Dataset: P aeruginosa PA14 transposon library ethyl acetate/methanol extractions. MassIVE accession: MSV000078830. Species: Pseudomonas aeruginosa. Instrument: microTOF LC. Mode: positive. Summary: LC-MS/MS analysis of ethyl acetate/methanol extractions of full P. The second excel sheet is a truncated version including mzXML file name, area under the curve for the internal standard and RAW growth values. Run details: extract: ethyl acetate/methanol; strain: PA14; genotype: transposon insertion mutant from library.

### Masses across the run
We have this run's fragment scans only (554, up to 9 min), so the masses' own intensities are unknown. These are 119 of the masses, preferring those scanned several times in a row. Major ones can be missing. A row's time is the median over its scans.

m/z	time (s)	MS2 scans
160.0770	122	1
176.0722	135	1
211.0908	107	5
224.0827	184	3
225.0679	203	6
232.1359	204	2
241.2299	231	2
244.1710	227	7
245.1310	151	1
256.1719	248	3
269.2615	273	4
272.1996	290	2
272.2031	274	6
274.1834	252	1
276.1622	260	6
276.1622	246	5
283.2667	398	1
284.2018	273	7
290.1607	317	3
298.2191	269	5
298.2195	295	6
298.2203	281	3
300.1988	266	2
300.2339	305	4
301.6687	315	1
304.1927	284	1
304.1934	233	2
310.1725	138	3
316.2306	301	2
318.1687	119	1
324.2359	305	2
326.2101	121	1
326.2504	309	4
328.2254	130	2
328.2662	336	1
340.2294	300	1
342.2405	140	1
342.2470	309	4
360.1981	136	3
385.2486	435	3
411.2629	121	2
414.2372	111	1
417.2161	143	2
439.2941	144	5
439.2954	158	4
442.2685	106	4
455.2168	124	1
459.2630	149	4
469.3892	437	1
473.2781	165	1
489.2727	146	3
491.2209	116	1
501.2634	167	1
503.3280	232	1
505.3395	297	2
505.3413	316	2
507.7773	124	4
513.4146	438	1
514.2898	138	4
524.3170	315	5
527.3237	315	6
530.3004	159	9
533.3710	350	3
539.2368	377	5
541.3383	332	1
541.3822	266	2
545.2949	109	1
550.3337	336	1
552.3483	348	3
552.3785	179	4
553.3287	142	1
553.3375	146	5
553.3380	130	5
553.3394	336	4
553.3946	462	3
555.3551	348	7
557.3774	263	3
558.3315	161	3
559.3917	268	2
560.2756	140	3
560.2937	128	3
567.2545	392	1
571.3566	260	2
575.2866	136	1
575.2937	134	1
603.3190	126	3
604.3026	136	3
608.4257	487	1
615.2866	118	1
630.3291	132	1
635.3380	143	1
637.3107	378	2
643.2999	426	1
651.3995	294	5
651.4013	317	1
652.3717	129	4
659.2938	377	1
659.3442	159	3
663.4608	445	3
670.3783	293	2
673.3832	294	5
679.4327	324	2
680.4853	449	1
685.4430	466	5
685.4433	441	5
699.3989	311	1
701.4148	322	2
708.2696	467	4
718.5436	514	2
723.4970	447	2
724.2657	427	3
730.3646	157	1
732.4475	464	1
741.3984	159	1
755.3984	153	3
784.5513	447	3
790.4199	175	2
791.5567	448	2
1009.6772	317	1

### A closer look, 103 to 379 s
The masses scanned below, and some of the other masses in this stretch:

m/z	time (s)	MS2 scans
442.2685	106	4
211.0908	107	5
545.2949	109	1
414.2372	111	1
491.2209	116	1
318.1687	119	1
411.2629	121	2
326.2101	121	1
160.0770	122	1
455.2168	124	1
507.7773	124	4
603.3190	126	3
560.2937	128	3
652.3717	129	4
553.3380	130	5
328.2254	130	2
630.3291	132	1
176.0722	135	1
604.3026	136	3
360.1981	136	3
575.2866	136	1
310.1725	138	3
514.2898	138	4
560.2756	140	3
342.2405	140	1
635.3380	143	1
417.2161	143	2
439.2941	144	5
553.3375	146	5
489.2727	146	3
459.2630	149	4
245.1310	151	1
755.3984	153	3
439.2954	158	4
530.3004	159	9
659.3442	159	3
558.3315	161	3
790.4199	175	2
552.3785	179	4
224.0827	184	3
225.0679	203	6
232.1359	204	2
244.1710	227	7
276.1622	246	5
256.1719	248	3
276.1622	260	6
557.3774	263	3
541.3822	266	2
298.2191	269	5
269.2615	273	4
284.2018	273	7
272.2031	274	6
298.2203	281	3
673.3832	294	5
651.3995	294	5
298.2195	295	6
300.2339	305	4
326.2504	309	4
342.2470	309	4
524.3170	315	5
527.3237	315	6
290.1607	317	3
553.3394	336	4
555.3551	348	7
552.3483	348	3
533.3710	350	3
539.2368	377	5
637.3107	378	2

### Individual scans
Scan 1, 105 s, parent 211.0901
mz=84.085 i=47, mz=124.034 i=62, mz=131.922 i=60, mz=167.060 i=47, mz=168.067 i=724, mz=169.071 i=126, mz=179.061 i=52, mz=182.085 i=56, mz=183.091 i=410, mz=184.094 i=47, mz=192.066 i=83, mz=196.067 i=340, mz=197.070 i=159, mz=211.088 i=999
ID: Likely Pyocyanin, C[n+]1c2ccccc2nc2c([O-])cccc21 (C13H10N2O, [M+H]+). Confidence 0.87. Likely class: Diazanaphthalenes.
Peaks:
211.088 C13H11N2O+ (precursor)
183.091 C12H11N2+ (loss of CO)
179.061 C12H7N2+ (loss of CH4O)
167.060 C11H7N2+ (loss of C2H4O)
Structure candidates for C13H10N2O [M+H]+, most likely first:
Pyocyanin, C[n+]1c2ccccc2nc2c([O-])cccc21 0.87
not listed 0.13

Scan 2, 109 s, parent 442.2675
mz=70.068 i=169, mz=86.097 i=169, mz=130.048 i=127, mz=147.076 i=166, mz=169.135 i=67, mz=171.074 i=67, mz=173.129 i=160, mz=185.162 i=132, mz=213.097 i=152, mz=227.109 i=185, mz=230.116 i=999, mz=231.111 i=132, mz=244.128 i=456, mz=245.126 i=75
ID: C20H36N5O6+; most likely C20H35N5O6 as [M+H]+. No structure assigned. A better scan would help confirm this. Confidence 0.80.
Peaks:
245.126 C9H17N4O4+ (loss of C11H19NO2)
244.128 C10H18N3O4+ (loss of C10H18N2O2)
227.109 C15H15O2+
213.097 C8H13N4O3+
173.129 C8H17N2O2+
169.135 C9H17N2O+
147.076 C5H11N2O3+
86.097 C5H12N+

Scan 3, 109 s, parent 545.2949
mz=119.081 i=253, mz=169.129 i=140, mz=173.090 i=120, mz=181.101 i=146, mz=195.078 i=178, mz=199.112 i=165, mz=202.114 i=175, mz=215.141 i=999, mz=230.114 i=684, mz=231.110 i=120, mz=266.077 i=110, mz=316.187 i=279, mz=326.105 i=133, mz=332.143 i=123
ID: C23H41N6O9+; most likely C23H40N6O9 as [M+H]+. No structure assigned. Confidence 0.93. Likely class: Carboxylic acids and derivatives. A better scan would help confirm this.
Peaks:
266.077 C11H12N3O5+
231.110 C8H15N4O4+
230.114 C9H16N3O4+
199.112 C14H15O+
181.101 C14H13+
119.081 C4H11N2O2+
Structure candidates for C23H40N6O9 [M+H]+, most likely first:
CC(C)C(NC(=O)C1CCCN1C(=O)C(NC(=O)C(CCC(N)=O)NC(=O)C(N)C(C)O)C(C)O)C(=O)O (in silico) 0.19
not listed 0.81

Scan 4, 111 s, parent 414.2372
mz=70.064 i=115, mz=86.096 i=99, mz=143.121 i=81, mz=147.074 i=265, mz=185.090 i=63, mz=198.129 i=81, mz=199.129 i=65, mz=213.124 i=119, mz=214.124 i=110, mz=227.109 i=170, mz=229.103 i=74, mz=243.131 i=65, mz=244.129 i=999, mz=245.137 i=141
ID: C18H32N5O6+; most likely C18H31N5O6 as [M+H]+. No structure assigned. Confidence 0.86. Likely class: Polypeptides. A better scan would help confirm this.
Peaks:
245.137 C12H21O5+ (loss of C6H11N5O)
244.129 C10H18N3O4+ (loss of C8H14N2O2)
227.109 C15H15O2+
214.124 C14H16NO+
213.124 C10H17N2O3+
198.129 C14H16N+
86.096 C5H12N+
70.064 C4H8N+

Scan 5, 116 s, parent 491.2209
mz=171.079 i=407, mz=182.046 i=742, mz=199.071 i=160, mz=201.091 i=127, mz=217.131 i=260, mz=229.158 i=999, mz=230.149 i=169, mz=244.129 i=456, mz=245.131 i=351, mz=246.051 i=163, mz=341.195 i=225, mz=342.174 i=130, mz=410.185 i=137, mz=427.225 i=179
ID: C20H35N4O8S+; most likely C20H34N4O8S as [M+H]+. No structure assigned. Confidence 0.91. Likely class: Polypeptides. A better scan would help confirm this.
Peaks:
342.174 C17H28NO4S+ (loss of C3H7N3O4)
246.051 C11H8N3O4+
244.129 C10H18N3O4+
230.149 C10H20N3O3+
229.158 C16H21O+
201.091 C13H13O2+
199.071 C8H11N2O4+
171.079 C12H11O+

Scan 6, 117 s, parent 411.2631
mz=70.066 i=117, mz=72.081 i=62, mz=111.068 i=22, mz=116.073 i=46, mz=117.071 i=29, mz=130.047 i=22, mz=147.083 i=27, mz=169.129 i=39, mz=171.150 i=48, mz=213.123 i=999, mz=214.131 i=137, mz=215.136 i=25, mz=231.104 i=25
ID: Likely CC(C)C(N)C(=O)NC(C(=O)N1CCCC1C(=O)N1CCCC1C(=O)O)C(C)C or a close isomer (C20H34N4O5, [M+H]+). Confidence 0.73.
Peaks:
213.123 C10H17N2O3+ (loss of C10H18N2O2)
171.150 C9H19N2O+
72.081 C4H10N+
70.066 C4H8N+

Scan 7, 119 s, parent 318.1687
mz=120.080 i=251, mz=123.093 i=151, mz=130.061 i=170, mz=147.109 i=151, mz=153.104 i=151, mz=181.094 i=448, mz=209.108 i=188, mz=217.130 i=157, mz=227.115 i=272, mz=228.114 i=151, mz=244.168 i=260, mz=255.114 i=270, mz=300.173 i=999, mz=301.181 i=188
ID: Best ion formula, uncertain: C18H24NO4+. A better scan would help confirm this. Much of the strong signal is not assigned to this ion.

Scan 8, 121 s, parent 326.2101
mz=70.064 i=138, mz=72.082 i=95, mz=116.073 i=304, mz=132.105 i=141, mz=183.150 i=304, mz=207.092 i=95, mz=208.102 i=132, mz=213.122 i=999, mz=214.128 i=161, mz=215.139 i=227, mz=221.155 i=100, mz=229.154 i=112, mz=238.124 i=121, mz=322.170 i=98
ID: C16H28N3O4+; most likely C16H27N3O4 as [M+H]+. No structure assigned. A better scan would help confirm this. Confidence 0.74.
Peaks:
229.154 C11H21N2O3+ (loss of C5H7NO)
221.155 C14H21O2+ (loss of C2H7N3O2)
215.139 C10H19N2O3+ (loss of C6H9NO)
213.122 C10H17N2O3+ (loss of C6H11NO)
183.150 C10H19N2O+ (loss of C6H9NO3)
72.082 C4H10N+
70.064 C4H8N+
Structure candidates for C16H27N3O4 [M+H]+, most likely first:
Leu-Pro-Pro, CC(C)CC(N)C(=O)N1CCCC1C(=O)N1CCCC1C(=O)O 0.22
Ile-Pro-Pro, CCC(C)C(N)C(=O)N1CCCC1C(=O)N1CCCC1C(=O)O 0.22
not listed 0.56

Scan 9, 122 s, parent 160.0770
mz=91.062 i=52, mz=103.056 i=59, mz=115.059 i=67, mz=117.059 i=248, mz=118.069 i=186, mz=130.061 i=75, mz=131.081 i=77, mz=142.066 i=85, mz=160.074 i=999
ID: Best ion formula, uncertain: C10H10NO+.

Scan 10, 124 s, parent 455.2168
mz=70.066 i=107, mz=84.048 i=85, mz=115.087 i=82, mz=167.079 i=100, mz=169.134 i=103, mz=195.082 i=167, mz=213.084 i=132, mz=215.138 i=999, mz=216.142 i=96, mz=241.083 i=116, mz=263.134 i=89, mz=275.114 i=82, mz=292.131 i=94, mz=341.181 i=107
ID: C20H31N4O8+; most likely C20H30N4O8 as [M+H]+. No structure assigned. A better scan would help confirm this. Confidence 0.85.
Peaks:
341.181 C15H25N4O5+ (loss of C5H6O3)
263.134 C9H19N4O5+ (loss of C11H12O3)
215.138 C10H19N2O3+
195.082 C14H11O+
169.134 C9H17N2O+
115.087 C5H11N2O+
70.066 C4H8N+
Structure candidates for C20H30N4O8 [M+H]+, most likely first:
CC(C)C(NC(=O)C1CCCN1C(=O)C(CCC(=O)O)NC(=O)C1CCC(=O)N1)C(=O)O (in silico) 0.13
not listed 0.87

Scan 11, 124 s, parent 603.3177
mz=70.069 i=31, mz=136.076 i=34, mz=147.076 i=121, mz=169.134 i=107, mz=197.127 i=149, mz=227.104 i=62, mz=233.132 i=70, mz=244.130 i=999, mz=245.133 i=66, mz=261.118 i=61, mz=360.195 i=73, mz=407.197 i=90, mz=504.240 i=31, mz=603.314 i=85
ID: Likely CC(C)C(N)C(=O)N1CCCC1C(=O)NC(Cc1ccc(O)cc1)C(=O)N1CCCC1C(=O)NC(CCC(N)=O)C(=O)O or a close isomer (C29H42N6O8, [M+H]+). Confidence 0.76. Likely class: Polypeptides.
Peaks:
603.314 C29H43N6O8+ (precursor)
244.130 C10H18N3O4+
233.132 C18H17+
197.127 C10H17N2O2+
169.134 C9H17N2O+
147.076 C5H11N2O3+

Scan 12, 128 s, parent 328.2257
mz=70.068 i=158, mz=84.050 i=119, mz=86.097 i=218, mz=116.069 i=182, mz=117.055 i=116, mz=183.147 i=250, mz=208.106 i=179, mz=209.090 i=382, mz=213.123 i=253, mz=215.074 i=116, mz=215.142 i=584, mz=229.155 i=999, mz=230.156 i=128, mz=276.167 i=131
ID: Best ion formula, uncertain: C16H30N3O4+. Confidence 0.58.
Peaks:
276.167 C15H22N3O2+
229.155 C11H21N2O3+ (loss of C5H9NO)
215.142 C15H19O+
213.123 C10H17N2O3+ (loss of C6H13NO)
117.055 C5H9O3+
116.069 C5H10NO2+
86.097 C5H12N+
Structure candidates for C16H29N3O4 [M+H]+, most likely first:
CCC(C)C(NC(=O)C1CCCN1C(=O)C(N)C(C)C)C(=O)O 0.19
Ile-Pro-Val, CCC(C)C(N)C(=O)N1CCCC1C(=O)NC(C(=O)O)C(C)C 0.13
Diprotin B, CC(C)CC(NC(=O)C1CCCN1C(=O)C(N)C(C)C)C(=O)O 0.09
not listed 0.59

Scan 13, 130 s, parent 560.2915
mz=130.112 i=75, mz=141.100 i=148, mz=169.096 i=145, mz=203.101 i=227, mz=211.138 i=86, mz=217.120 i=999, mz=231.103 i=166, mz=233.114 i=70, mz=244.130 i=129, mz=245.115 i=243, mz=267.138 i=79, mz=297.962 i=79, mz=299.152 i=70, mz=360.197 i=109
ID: C24H42N5O10+; most likely C24H41N5O10 as [M+H]+. No structure assigned. Confidence 0.82. Likely class: Polypeptides. A better scan would help confirm this.
Peaks:
360.197 C12H30N3O9+
267.138 C18H19O2+
244.130 C10H18N3O4+
233.114 C9H17N2O5+
231.103 C14H15O3+
211.138 C6H19N4O4+
203.101 C8H15N2O4+
Structure candidates for C24H41N5O10 [M+H]+, most likely first:
CCC(C)C(NC(=O)C(CCC(=O)O)NC(=O)C(N)C(C)O)C(=O)N1CCCC1C(=O)NC(C(=O)O)C(C)O (in silico) 0.10
CC(C)CC(NC(=O)C(CCC(=O)O)NC(=O)C(N)C(C)O)C(=O)N1CCCC1C(=O)NC(C(=O)O)C(C)O (in silico) 0.06
not listed 0.84

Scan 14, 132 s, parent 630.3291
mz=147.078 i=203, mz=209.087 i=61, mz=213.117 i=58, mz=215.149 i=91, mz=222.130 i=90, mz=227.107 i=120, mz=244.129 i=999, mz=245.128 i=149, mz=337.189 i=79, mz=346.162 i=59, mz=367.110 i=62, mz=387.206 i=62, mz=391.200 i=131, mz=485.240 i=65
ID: C30H44N7O8+; most likely C30H43N7O8 as [M+H]+. No structure assigned. A better scan would help confirm this. Confidence 0.82.
Peaks:
367.110 C16H19N2O8+
245.128 C14H17N2O2+
227.107 C15H15O2+
209.087 C5H13N4O5+
147.078 C5H11N2O3+
Structure candidates for C30H43N7O8 [M+H]+, most likely first:
NCCCCC(NC(=O)C1CCC(=O)N1)C(=O)NC(Cc1ccccc1)C(=O)N1CCCC1C(=O)NC(CCC(N)=O)C(=O)O (in silico) 0.15
not listed 0.85

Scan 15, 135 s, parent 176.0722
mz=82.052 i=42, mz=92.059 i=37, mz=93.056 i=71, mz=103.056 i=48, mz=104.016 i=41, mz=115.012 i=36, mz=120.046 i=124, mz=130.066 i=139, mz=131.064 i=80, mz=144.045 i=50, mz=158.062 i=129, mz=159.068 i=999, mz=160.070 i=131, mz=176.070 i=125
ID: C10H10NO2+; most likely C10H9NO2 as [M+H]+. No structure assigned. Confidence 0.82.
Peaks:
176.070 C10H10NO2+ (precursor)
158.062 C10H8NO+ (loss of H2O)
144.045 C9H6NO+ (loss of CH4O)
130.066 C9H8N+ (loss of CH2O2)
120.046 C7H6NO+ (loss of C3H4O)
103.056 C8H7+ (loss of C2H3NO2)

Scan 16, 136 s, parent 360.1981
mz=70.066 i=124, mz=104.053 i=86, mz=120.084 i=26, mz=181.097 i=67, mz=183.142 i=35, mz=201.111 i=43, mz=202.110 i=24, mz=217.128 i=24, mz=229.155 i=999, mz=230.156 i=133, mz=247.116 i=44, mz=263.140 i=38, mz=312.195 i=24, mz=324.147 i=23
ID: Best ion formula, uncertain: C16H30N3O4S+. A better scan would help confirm this. Confidence 0.64.
Peaks:
247.116 C15H19OS+
229.155 C11H21N2O3+ (loss of C5H9NOS)
181.097 C9H13N2O2+ (loss of C7H17NO2S)
104.053 C4H10NS+
70.066 C4H8N+
Structure candidates for C16H29N3O4S [M+H]+, most likely first:
Met-Pro-Ile, CCC(C)C(NC(=O)C1CCCN1C(=O)C(N)CCSC)C(=O)O 0.18
Met-Pro-Leu, CSCCC(N)C(=O)N1CCCC1C(=O)NC(CC(C)C)C(=O)O 0.07
not listed 0.75

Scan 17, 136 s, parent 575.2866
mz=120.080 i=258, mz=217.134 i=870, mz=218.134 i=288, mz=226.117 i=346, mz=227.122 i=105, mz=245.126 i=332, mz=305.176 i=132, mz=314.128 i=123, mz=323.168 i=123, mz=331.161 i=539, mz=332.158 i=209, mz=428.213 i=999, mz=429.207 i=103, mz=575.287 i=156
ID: Tentatively NC(=O)CCC(NC(=O)C1CCCN1C(=O)C1CCCN1C(=O)C(N)Cc1ccccc1)C(=O)NC(CO)C(=O)O or a related isomer (C27H38N6O8, [M+H]+). A better scan would help confirm this. Confidence 0.60.
Peaks:
575.287 C27H39N6O8+ (precursor)
217.134 C13H17N2O+
120.080 C8H10N+

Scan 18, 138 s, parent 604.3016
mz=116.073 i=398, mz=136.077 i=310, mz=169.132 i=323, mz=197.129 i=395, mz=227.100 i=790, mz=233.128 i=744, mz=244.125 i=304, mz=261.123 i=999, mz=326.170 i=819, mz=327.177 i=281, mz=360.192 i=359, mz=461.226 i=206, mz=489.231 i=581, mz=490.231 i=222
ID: C29H42N5O9+; most likely C29H41N5O9 as [M+H]+. No structure assigned. A better scan would help confirm this. Confidence 0.80.
Peaks:
489.231 C24H33N4O7+ (loss of C5H9NO2)
261.123 C14H17N2O3+
244.125 C5H18N5O6+
233.128 C13H17N2O2+
227.100 C5H15N4O6+
197.129 C10H17N2O2+
136.077 C8H10NO+
Structure candidates for C29H41N5O9 [M+H]+, most likely first:
beta-casochemotide-1, CC(C)C(NC(=O)C1CCCN1C(=O)C(N)Cc1ccc(O)cc1)C(=O)NC(CCC(=O)O)C(=O)N1CCCC1C(=O)O 0.33
not listed 0.67

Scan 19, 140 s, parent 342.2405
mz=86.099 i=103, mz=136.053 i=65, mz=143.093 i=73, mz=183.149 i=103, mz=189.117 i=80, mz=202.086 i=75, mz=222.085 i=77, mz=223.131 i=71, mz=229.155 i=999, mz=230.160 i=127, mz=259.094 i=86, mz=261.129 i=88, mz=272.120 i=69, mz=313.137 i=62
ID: C17H32N3O4+; most likely C17H31N3O4 as [M+H]+. No structure assigned. Confidence 0.75.
Peaks:
229.155 C11H21N2O3+ (loss of C6H11NO)
183.149 C10H19N2O+ (loss of C7H13NO3)
Structure candidates for C17H31N3O4 [M+H]+, most likely first:
diprotin A, CCC(C)C(N)C(=O)N1CCCC1C(=O)NC(C(=O)O)C(C)CC 0.23
CCC(C)C(N)C(=O)N1CCC(C(=O)NC(C(=O)O)C(C)C)CC1 0.06
CC(C)CC(N)C(=O)N1CCC(C(=O)NC(C(=O)O)C(C)C)CC1 0.03
not listed 0.68

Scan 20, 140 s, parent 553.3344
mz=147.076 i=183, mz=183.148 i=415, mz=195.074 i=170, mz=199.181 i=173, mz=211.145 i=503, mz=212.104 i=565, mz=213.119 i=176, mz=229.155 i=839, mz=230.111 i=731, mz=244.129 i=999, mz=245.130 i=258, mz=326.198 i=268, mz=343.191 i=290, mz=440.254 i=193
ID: C26H45N6O7+; most likely C26H44N6O7 as [M+H]+. No structure assigned. A better scan would help confirm this. Confidence 0.92.
Peaks:
326.198 C17H28NO5+
244.129 C10H18N3O4+
229.155 C11H21N2O3+
213.119 C5H17N4O5+
212.104 C9H14N3O3+
211.145 C11H19N2O2+
199.181 C11H23N2O+
183.148 C10H19N2O+
147.076 C5H11N2O3+

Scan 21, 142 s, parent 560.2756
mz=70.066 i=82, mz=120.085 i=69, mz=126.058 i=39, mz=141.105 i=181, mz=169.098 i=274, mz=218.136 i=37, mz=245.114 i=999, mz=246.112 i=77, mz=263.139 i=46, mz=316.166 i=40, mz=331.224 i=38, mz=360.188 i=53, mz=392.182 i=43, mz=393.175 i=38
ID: Likely CC(N)C(=O)N1CCCC1C(=O)NC(Cc1ccccc1)C(=O)N1CCCC1C(=O)NC(CCC(=O)O)C(=O)O or a close isomer (C27H37N5O8, [M+H]+). Confidence 0.74.
Peaks:
263.139 C14H19N2O3+
246.112 C14H16NO3+
245.114 C10H17N2O5+
169.098 C8H13N2O2+
70.066 C4H8N+

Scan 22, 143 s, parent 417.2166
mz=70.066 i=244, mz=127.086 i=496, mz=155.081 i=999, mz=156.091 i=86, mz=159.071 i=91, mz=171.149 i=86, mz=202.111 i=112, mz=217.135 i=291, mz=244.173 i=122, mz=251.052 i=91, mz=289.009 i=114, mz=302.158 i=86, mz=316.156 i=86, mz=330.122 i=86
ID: C21H29N4O5+; most likely C21H28N4O5 as [M+H]+. No structure assigned. Confidence 0.87. Likely class: Polypeptides. A better scan would help confirm this.
Peaks:
316.156 C18H22NO4+ (loss of C3H7N3O)
217.135 C13H17N2O+
171.149 C9H19N2O+
155.081 C7H11N2O2+
127.086 C6H11N2O+
70.066 C4H8N+
Structure candidates for C21H28N4O5 [M+H]+, most likely first:
NCC(=O)N1CCCC1C(=O)NC(Cc1ccccc1)C(=O)N1CCCC1C(=O)O (in silico) 0.12
not listed 0.88

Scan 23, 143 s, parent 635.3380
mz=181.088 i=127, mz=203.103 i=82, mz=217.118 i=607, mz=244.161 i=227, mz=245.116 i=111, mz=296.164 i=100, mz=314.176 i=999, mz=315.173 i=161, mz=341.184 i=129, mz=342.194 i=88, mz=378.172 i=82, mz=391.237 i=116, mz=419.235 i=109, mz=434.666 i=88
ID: Best ion formula, uncertain: C30H47N6O9+. A better scan would help confirm this. Confidence 0.73.
Peaks:
378.172 C16H28NO9+
314.176 C19H24NO3+
296.164 C19H22NO2+
181.088 C10H13O3+

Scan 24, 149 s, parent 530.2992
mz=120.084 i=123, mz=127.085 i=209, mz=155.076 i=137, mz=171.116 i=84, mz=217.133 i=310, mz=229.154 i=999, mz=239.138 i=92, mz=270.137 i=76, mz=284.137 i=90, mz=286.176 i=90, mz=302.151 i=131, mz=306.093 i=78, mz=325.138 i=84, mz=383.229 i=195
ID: Tentatively CCC(C)C(NC(=O)C1CCCN1C(=O)CNC(=O)C1CCCN1C(=O)C(N)Cc1ccccc1)C(=O)O or a related isomer (C27H39N5O6, [M+H]+). Confidence 0.51. Likely class: Polypeptides. A better scan would help confirm this.
Peaks:
325.138 C15H21N2O6+
302.151 C16H20N3O3+
286.176 C13H24N3O4+
270.137 C14H16N5O+
239.138 C12H19N2O3+
229.154 C11H21N2O3+
217.133 C13H17N2O+
171.116 C13H15+
Structure candidates for C27H39N5O6 [M+H]+, most likely first:
CCC(C)C(NC(=O)C1CCCN1C(=O)CNC(=O)C1CCCN1C(=O)C(N)Cc1ccccc1)C(=O)O 0.29
CC(C)CC(NC(=O)C1CCCN1C(=O)CNC(=O)C1CCCN1C(=O)C(N)Cc1ccccc1)C(=O)O (in silico) 0.07
CCC(C)C(NC(=O)C1CCCN1C(=O)C(Cc1ccccc1)NC(=O)C1CCCN1C(=O)CN)C(=O)O 0.03
not listed 0.61

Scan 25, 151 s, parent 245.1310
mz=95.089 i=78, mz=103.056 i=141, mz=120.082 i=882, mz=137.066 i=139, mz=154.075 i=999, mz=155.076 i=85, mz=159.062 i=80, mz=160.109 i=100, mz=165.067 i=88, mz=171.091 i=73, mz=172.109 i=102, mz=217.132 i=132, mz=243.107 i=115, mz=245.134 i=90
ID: Tentatively cyclo(L-Phe-D-Pro), O=C1NC(Cc2ccccc2)C(=O)N2CCCC12 or a related isomer (C14H16N2O2, [M+H]+). Confidence 0.55. Likely class: Carboxylic acids and derivatives.
Peaks:
217.132 C13H17N2O+ (loss of CO)
171.091 C11H11N2+ (loss of C3H6O2)
165.067 C8H9N2O2+ (loss of C6H8)
120.082 C8H10N+ (loss of C6H7NO2)
103.056 C8H7+ (loss of C6H10N2O2)
Structure candidates for C14H16N2O2 [M+H]+, most likely first:
cyclo(L-Phe-D-Pro), O=C1NC(Cc2ccccc2)C(=O)N2CCCC12 0.33
not listed 0.67

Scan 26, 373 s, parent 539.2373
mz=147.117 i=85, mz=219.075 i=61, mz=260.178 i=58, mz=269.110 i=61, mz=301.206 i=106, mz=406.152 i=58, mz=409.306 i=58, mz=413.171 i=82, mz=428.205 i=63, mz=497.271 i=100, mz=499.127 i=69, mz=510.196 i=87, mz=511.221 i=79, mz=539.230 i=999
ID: Best ion formula, uncertain: C36H31N2O3+. A better scan would help confirm this.

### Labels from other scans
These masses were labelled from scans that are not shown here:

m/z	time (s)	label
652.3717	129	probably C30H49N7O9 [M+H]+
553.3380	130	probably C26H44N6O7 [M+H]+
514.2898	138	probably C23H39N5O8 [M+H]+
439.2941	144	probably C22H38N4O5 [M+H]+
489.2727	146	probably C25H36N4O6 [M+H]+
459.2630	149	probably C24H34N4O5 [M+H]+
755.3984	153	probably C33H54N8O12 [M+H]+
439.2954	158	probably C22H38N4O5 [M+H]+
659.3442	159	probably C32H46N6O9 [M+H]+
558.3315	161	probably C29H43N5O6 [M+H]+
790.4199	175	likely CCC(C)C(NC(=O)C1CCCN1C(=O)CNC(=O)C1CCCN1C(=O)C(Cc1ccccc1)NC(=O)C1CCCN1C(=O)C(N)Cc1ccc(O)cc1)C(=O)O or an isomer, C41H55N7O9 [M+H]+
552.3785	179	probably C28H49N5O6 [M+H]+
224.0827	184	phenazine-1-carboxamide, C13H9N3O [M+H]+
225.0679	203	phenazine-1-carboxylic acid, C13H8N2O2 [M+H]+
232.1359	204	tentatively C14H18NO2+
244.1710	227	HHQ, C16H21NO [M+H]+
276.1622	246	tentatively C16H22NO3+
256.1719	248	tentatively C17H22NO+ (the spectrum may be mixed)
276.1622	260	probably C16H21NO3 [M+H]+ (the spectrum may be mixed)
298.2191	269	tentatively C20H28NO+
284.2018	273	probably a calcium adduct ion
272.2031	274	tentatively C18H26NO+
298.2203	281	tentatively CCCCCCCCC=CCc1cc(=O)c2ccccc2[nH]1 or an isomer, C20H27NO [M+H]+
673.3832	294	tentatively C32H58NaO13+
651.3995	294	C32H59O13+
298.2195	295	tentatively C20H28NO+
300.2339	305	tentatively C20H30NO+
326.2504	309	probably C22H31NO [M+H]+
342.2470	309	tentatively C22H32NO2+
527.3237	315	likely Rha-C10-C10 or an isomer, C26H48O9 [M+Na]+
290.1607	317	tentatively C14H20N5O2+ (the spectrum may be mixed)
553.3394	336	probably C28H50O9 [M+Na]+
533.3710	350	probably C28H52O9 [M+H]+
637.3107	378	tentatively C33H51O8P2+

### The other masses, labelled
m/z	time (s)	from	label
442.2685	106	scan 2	probably C20H35N5O6 [M+H]+
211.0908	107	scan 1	likely Pyocyanin, C13H10N2O [M+H]+
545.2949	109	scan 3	probably C23H40N6O9 [M+H]+
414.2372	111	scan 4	probably C18H31N5O6 [M+H]+
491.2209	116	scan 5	probably C20H34N4O8S [M+H]+
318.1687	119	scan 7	tentatively C18H24NO4+ (the spectrum may be mixed)
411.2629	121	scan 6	likely CC(C)C(N)C(=O)NC(C(=O)N1CCCC1C(=O)N1CCCC1C(=O)O)C(C)C or an isomer, C20H34N4O5 [M+H]+
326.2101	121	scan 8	probably C16H27N3O4 [M+H]+
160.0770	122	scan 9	tentatively C10H10NO+
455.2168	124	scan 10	probably C20H30N4O8 [M+H]+
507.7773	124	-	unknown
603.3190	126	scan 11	likely CC(C)C(N)C(=O)N1CCCC1C(=O)NC(Cc1ccc(O)cc1)C(=O)N1CCCC1C(=O)NC(CCC(N)=O)C(=O)O or an isomer, C29H42N6O8 [M+H]+
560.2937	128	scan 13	probably C24H41N5O10 [M+H]+
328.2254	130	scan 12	tentatively C16H30N3O4+
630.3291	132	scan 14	probably C30H43N7O8 [M+H]+
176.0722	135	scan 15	probably C10H9NO2 [M+H]+
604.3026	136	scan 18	probably C29H41N5O9 [M+H]+
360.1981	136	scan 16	tentatively C16H30N3O4S+
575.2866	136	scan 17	tentatively NC(=O)CCC(NC(=O)C1CCCN1C(=O)C1CCCN1C(=O)C(N)Cc1ccccc1)C(=O)NC(CO)C(=O)O or an isomer, C27H38N6O8 [M+H]+
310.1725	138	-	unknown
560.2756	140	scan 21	likely CC(N)C(=O)N1CCCC1C(=O)NC(Cc1ccccc1)C(=O)N1CCCC1C(=O)NC(CCC(=O)O)C(=O)O or an isomer, C27H37N5O8 [M+H]+
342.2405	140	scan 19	probably C17H31N3O4 [M+H]+
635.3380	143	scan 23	tentatively C30H47N6O9+
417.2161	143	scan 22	probably C21H28N4O5 [M+H]+
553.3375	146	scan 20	probably C26H44N6O7 [M+H]+
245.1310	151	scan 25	tentatively cyclo(L-Phe-D-Pro) or an isomer, C14H16N2O2 [M+H]+
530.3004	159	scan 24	tentatively CCC(C)C(NC(=O)C1CCCN1C(=O)CNC(=O)C1CCCN1C(=O)C(N)Cc1ccccc1)C(=O)O or an isomer, C27H39N5O6 [M+H]+
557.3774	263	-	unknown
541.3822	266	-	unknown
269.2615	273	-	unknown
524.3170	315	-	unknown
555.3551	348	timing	probably [M+Na]+ of the molecule that gives 533.3710 (C28H52O9)
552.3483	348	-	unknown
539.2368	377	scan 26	tentatively C36H31N2O3+

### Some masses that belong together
- At 350 s, 2 masses probably come from one molecule, C28H52O9: 533.3710 [M+H]+ and 555.3551 [M+Na]+.